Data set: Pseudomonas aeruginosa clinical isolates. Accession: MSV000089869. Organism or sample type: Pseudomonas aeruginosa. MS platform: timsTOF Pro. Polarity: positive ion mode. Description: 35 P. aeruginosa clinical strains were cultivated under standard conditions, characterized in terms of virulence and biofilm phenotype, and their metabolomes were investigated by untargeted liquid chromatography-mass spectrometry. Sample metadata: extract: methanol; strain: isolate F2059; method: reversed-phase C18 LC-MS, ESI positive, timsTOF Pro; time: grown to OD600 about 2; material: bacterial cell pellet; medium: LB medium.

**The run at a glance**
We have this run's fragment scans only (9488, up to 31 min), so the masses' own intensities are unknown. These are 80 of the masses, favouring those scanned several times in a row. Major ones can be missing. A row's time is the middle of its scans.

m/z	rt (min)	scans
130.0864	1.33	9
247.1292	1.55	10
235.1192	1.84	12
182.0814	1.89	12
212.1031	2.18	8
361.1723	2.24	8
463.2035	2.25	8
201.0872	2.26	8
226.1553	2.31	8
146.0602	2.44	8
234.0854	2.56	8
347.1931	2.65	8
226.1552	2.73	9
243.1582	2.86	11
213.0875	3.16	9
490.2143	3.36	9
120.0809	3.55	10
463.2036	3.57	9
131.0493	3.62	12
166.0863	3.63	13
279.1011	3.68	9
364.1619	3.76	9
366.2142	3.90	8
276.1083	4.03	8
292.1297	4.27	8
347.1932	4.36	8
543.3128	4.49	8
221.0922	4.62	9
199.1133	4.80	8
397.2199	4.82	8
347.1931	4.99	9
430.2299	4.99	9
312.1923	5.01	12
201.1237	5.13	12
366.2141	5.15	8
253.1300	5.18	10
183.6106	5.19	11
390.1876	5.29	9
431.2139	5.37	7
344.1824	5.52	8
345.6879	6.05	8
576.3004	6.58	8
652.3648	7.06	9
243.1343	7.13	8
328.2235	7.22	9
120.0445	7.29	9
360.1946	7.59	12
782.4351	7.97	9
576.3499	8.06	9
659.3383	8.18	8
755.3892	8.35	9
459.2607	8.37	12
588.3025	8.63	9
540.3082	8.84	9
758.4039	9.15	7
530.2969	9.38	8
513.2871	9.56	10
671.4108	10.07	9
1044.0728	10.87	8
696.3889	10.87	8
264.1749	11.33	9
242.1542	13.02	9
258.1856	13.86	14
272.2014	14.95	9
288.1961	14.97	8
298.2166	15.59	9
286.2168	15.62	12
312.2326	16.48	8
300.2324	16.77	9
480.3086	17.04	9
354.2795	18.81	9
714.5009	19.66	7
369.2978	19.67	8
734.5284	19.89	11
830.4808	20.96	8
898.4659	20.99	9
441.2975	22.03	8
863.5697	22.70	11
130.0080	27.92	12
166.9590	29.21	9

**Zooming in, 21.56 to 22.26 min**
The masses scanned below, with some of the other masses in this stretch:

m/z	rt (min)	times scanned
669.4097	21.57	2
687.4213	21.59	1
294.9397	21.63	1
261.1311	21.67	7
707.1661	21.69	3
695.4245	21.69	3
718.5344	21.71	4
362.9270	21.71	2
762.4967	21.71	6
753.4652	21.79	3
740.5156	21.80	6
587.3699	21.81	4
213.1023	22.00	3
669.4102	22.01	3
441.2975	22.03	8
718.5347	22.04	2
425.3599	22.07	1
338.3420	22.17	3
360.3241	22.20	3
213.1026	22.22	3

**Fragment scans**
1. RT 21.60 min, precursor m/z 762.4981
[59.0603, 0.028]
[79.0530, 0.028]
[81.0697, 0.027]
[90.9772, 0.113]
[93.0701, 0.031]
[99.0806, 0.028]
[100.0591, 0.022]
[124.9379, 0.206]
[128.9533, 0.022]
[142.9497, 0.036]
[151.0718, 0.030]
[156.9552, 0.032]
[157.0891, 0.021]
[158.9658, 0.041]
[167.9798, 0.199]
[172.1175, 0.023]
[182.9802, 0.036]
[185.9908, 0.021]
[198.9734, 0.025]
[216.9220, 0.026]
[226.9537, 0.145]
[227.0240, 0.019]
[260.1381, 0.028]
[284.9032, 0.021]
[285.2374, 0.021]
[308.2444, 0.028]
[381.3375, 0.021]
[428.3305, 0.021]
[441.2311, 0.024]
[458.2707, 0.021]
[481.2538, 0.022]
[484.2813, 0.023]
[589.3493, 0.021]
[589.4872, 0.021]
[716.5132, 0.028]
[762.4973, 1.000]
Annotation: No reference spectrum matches. Formula: undetermined. Low-mass fragments fit 99.0806 C6H11O+, 93.0701 C7H9+, 81.0697 C6H9+, 59.0603 C2H7N2+.

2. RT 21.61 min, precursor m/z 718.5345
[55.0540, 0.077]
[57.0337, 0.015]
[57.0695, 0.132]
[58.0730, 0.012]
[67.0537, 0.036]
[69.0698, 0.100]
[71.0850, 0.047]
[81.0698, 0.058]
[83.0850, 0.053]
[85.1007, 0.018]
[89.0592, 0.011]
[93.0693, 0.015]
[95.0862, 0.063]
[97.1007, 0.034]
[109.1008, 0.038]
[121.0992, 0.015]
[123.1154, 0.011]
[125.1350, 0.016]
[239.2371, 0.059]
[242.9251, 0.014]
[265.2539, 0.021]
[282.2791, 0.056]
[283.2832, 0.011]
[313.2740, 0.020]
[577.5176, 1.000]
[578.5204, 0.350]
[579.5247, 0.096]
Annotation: Tentative: PE 34:1 (C39H76NO8P, [M+H]+). Sum composition; the individual chains are not resolved.
Fragment ions:
57.0695 = C4H9+
69.0698 = C5H9+
71.0850 = C5H11+
81.0698 = C6H9+
83.0850 = C6H11+
95.0862 = C7H11+
97.1007 = C7H13+
109.1008 = C8H13+
239.2371 = C16H31O+
265.2539 = C18H33O+
282.2791 = C18H36NO+
313.2740 = C19H37O3+
577.5176 = C37H69O4+

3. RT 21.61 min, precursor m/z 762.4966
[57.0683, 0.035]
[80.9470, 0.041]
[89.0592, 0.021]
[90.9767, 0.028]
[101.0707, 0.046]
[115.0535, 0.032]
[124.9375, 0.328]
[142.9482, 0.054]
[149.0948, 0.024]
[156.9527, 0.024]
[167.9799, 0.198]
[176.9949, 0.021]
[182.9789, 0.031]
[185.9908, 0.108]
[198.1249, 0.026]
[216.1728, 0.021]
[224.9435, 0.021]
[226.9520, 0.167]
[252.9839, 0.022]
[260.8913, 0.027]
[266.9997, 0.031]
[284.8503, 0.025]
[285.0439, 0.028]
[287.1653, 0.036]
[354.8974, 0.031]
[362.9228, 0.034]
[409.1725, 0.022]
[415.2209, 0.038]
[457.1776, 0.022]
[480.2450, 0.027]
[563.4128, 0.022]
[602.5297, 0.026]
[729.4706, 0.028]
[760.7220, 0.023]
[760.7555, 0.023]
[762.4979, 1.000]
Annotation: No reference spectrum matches. Formula: undetermined. Low-mass fragments fit 101.0707 C4H9N2O+, 89.0592 C4H9O2+.

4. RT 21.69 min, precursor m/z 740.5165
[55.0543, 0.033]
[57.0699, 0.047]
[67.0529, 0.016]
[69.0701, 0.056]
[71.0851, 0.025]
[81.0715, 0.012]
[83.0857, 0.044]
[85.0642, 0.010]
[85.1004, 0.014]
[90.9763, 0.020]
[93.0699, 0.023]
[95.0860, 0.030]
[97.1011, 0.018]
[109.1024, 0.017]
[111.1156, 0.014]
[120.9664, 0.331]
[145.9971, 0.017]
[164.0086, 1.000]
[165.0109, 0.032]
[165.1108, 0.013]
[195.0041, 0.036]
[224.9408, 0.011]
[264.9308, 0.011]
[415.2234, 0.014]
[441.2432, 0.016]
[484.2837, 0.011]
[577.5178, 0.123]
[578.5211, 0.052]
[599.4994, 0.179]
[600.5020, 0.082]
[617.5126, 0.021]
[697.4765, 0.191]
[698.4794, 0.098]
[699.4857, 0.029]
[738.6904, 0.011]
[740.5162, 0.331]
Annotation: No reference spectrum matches. Formula: undetermined. Precursor loses C2H8NO4P to 599.4994. Low-mass fragments fit 69.0701 C5H9+.

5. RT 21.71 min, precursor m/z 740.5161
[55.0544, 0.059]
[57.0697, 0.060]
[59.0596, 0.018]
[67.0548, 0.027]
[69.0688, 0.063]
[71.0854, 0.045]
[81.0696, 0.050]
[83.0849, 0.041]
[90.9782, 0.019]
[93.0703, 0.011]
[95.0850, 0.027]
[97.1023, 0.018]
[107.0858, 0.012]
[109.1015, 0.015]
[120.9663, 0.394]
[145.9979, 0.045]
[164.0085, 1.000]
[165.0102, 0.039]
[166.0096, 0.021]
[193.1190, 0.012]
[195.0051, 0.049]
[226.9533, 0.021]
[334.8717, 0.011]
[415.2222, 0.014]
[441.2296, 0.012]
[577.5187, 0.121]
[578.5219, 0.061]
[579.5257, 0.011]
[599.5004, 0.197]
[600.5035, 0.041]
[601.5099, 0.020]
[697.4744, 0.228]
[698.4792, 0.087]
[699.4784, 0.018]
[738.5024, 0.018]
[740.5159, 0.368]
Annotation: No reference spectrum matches. Formula: undetermined. Low-mass fragments fit 57.0697 C4H9+, 55.0544 C4H7+.

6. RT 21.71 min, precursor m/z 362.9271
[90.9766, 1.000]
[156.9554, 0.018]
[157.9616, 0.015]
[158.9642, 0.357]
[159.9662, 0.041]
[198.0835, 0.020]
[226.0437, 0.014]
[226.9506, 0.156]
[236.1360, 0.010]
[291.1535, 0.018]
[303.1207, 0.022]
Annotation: Likely salt cluster ion.

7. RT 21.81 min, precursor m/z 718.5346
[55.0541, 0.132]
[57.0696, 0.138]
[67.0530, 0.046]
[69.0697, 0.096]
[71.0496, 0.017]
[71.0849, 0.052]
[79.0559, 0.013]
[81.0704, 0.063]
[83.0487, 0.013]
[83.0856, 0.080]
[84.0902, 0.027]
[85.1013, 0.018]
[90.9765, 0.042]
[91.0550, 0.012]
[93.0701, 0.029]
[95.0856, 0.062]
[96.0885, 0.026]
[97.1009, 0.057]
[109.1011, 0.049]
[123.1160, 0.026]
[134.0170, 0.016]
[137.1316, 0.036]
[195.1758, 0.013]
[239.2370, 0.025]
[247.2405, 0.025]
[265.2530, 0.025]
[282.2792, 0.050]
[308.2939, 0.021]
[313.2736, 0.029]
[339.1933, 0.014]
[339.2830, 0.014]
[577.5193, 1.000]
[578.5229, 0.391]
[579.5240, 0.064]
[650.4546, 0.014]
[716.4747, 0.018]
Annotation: Fragments are those of a phosphatidylethanolamine. Mass fits PE 34:1, C39H76NO8P, as [M+H]+.
Fragment ions:
55.0541 = C4H7+
57.0696 = C4H9+
69.0697 = C5H9+
71.0849 = C5H11+
81.0704 = C6H9+
83.0856 = C6H11+
95.0856 = C7H11+
97.1009 = C7H13+
109.1011 = C8H13+
282.2792 = C18H36NO+
577.5193 = C37H69O4+

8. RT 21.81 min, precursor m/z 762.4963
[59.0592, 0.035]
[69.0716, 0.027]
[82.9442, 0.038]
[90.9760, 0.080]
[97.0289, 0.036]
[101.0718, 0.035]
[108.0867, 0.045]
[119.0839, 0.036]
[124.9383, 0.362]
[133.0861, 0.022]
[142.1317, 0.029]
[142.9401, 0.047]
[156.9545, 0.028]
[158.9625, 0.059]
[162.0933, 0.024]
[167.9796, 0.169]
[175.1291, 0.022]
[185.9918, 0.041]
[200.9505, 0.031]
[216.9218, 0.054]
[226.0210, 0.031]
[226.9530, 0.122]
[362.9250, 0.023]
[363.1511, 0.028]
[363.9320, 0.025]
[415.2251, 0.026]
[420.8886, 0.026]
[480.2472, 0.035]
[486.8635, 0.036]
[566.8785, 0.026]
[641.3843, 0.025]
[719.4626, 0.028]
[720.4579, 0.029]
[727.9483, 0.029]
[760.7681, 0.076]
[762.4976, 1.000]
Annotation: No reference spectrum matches. Formula: undetermined. Low-mass fragments fit 133.0861 C6H13O3+, 101.0718 C4H9N2O+, 97.0289 C5H5O2+.

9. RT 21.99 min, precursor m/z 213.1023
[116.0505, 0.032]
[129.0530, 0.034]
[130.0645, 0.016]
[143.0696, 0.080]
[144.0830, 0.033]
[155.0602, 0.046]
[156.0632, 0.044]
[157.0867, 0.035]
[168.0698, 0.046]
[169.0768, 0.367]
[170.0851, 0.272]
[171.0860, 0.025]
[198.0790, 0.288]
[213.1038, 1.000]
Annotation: Putatively Harmine (C13H12N2O, [M+H]+): COc1ccc2c(c1)[nH]c1c(C)nccc12.
Fragment ions:
155.0602 = C10H7N2+ (C3H6O lost)
169.0768 = C11H9N2+ (C2H4O lost)
198.0790 = C12H10N2O+•
213.1038 = C13H13N2O+ precursor

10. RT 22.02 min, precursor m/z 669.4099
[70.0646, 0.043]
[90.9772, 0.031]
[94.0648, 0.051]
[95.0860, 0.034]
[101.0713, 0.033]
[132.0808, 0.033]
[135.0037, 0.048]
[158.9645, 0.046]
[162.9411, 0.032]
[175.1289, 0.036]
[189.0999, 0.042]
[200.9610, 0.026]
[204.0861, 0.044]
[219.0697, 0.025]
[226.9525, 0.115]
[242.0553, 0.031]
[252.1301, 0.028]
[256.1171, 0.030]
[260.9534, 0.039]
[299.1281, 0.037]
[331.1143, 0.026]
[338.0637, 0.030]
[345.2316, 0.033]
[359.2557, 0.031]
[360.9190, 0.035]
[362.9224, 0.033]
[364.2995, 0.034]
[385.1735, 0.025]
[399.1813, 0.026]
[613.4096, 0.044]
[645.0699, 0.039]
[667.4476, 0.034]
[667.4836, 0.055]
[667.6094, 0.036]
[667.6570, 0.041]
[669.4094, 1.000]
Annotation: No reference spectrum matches. Formula: undetermined. Low-mass fragments fit 132.0808 C9H10N+, 101.0713 C4H9N2O+, 95.0860 C7H11+, 94.0648 C6H8N+, 70.0646 C4H8N+.

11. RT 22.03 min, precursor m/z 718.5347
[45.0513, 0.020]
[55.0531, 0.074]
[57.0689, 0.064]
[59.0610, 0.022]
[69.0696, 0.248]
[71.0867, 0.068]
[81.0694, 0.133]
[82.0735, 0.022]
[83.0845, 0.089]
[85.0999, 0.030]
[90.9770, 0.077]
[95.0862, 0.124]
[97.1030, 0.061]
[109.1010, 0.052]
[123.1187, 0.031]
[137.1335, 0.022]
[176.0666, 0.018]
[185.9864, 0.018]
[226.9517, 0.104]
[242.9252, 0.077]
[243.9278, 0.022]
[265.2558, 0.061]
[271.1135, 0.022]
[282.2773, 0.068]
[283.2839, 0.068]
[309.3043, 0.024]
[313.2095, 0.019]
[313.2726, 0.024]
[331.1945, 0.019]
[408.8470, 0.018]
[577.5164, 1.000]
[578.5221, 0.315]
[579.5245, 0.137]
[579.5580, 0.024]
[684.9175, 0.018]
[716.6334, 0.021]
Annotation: Fragments are those of a phosphatidylethanolamine. Mass fits PE 34:1, C39H76NO8P, as [M+H]+. Sum composition; the individual chains are not resolved.
Fragment ions:
69.0696 = C5H9+
81.0694 = C6H9+
95.0862 = C7H11+
109.1010 = C8H13+

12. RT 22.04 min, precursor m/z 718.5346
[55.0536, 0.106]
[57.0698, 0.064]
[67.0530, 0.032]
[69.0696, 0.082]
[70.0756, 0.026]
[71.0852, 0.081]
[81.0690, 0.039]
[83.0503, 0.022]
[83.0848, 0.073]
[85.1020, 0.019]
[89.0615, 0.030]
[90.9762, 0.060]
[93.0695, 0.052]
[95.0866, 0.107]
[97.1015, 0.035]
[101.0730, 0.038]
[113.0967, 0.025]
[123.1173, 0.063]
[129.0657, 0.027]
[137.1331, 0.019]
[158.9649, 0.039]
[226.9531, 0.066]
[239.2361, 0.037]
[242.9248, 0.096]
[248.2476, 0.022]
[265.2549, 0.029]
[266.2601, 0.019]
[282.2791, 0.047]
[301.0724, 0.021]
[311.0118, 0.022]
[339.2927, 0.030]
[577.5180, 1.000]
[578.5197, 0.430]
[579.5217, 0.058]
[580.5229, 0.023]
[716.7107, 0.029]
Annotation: Level 3: PE 34:1 | C39H76NO8P | [M+H]+.
Fragment ions:
55.0536 = C4H7+
57.0698 = C4H9+
69.0696 = C5H9+
71.0852 = C5H11+
83.0848 = C6H11+
93.0695 = C7H9+
95.0866 = C7H11+
123.1173 = C9H15+
282.2791 = C18H36NO+
577.5180 = C37H69O4+

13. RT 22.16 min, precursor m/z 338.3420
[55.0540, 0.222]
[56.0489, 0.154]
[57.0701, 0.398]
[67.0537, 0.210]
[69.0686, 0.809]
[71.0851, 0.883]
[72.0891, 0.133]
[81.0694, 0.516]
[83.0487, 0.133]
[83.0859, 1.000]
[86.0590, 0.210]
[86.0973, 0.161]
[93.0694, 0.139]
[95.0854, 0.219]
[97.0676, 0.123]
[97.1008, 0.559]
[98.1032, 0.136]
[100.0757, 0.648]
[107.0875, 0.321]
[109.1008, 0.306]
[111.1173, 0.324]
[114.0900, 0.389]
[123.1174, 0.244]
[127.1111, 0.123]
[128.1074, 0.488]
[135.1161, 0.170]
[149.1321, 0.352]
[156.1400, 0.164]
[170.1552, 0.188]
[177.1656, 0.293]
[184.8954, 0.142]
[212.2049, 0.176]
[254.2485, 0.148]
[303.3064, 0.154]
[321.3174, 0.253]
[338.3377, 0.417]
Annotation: Ion C22H44NO+, likely [M+H]+ of C22H43NO; structure open.
Fragment ions:
55.0540 = C4H7+
56.0489 = C3H6N+
57.0701 = C4H9+
67.0537 = C5H7+
71.0851 = C5H11+
81.0694 = C6H9+
83.0487 = C5H7O+
83.0859 = C6H11+
86.0973 = C5H12N+
93.0694 = C7H9+
95.0854 = C7H11+
97.1008 = C7H13+
100.0757 = C5H10NO+
109.1008 = C8H13+
111.1173 = C8H15+
123.1174 = C9H15+
127.1111 = C8H15O+
128.1074 = C7H14NO+
135.1161 = C10H15+
149.1321 = C11H17+
254.2485 = C16H32NO+ (C6H12 lost)
303.3064 = C22H39+ (H2O + NH3 lost)

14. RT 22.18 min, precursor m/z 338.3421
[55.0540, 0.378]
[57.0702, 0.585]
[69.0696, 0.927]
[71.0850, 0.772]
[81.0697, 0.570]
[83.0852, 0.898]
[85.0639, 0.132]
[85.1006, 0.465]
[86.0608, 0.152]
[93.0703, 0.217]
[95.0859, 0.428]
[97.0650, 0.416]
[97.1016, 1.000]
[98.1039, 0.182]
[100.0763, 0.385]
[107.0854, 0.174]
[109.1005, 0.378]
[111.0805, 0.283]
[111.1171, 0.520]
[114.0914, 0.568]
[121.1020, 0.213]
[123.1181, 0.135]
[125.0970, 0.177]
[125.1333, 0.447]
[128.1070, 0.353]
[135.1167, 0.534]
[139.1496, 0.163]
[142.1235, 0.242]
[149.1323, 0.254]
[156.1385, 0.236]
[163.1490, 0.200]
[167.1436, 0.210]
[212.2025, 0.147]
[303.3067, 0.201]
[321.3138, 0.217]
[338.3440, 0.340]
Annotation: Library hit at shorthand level: FA 22:1 amide | C22H43NO | [M+H]+. The chain is known only by its carbons and double bonds.
Fragment ions:
55.0540 = C4H7+
57.0702 = C4H9+
69.0696 = C5H9+
71.0850 = C5H11+
81.0697 = C6H9+
83.0852 = C6H11+
85.1006 = C6H13+
86.0608 = C4H8NO+
93.0703 = C7H9+
95.0859 = C7H11+
97.0650 = C6H9O+
97.1016 = C7H13+
100.0763 = C5H10NO+
107.0854 = C8H11+
109.1005 = C8H13+
111.0805 = C7H11O+
111.1171 = C8H15+
114.0914 = C6H12NO+
121.1020 = C9H13+
125.0970 = C8H13O+
125.1333 = C9H17+
128.1070 = C7H14NO+
135.1167 = C10H15+
142.1235 = C8H16NO+
149.1323 = C11H17+
156.1385 = C9H18NO+
163.1490 = C12H19+
167.1436 = C11H19O+
338.3440 = C22H44NO+ precursor

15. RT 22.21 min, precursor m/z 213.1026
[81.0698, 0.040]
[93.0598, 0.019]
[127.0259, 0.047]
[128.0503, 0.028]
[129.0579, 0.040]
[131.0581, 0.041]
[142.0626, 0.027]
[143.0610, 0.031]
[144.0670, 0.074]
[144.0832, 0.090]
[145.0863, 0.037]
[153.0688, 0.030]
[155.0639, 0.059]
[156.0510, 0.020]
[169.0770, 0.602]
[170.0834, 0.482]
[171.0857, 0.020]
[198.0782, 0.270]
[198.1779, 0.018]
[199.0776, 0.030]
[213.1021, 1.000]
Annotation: Putatively Harmine (C13H12N2O, [M+H]+): COc1ccc2c(c1)[nH]c1c(C)nccc12 Regioisomers cannot be ruled out by MS2.
Fragment ions:
128.0503 = C9H6N+ (C4H7NO lost)
143.0610 = C9H7N2+ (C4H6O lost)
169.0770 = C11H9N2+ (C2H4O lost)
170.0834 = C11H10N2+•
198.0782 = C12H10N2O+•
213.1021 = C13H13N2O+ precursor

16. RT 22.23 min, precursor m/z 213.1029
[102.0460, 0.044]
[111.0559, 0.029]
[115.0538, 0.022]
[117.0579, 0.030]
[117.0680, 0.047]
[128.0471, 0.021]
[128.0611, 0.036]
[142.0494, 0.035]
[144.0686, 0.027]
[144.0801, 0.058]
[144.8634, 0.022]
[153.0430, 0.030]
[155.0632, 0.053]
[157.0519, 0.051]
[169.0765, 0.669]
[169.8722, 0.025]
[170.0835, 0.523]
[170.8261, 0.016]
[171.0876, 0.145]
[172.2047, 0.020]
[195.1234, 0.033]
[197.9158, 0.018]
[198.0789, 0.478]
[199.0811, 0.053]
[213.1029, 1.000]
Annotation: Putatively Harmine (C13H12N2O, [M+H]+): COc1ccc2c(c1)[nH]c1c(C)nccc12 Isomers are not excluded.
Fragment ions:
144.0801 = C10H10N+ (C3H3NO lost)
169.0765 = C11H9N2+ (C2H4O lost)
170.0835 = C11H10N2+•
198.0789 = C12H10N2O+•
213.1029 = C13H13N2O+ precursor

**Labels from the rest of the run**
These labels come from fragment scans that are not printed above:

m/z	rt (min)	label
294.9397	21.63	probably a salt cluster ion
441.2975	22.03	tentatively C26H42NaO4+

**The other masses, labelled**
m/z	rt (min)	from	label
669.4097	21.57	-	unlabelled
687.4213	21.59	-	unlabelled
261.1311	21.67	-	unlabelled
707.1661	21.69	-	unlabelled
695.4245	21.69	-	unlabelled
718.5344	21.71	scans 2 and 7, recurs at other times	PE 34:1, C39H76NO8P [M+H]+ (perhaps background, or a peak's tail)
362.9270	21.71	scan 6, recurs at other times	probably a salt cluster ion (perhaps background, or a peak's tail)
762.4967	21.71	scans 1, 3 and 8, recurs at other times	unlabelled (perhaps background, or a peak's tail)
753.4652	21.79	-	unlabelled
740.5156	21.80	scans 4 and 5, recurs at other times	unlabelled (perhaps background, or a peak's tail)
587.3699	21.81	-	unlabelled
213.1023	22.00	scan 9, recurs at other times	putatively Harmine, C13H12N2O [M+H]+ (perhaps background, or a peak's tail)
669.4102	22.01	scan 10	unlabelled
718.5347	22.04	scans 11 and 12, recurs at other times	PE 34:1, C39H76NO8P [M+H]+ (perhaps background, or a peak's tail)
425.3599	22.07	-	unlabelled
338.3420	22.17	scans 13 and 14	putatively FA 22:1 amide, C22H43NO [M+H]+, usually a lab contaminant
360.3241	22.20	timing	probably [M+Na]+ of the molecule that gives 338.3420 (putatively FA 22:1 amide), usually a lab contaminant
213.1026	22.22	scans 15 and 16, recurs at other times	putatively Harmine, C13H12N2O [M+H]+ (perhaps background, or a peak's tail)

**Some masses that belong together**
- At 22.17 min, 2 masses probably come from one molecule, putatively FA 22:1 amide (C22H43NO), usually a lab contaminant: 338.3420 [M+H]+ and 360.3241 [M+Na]+.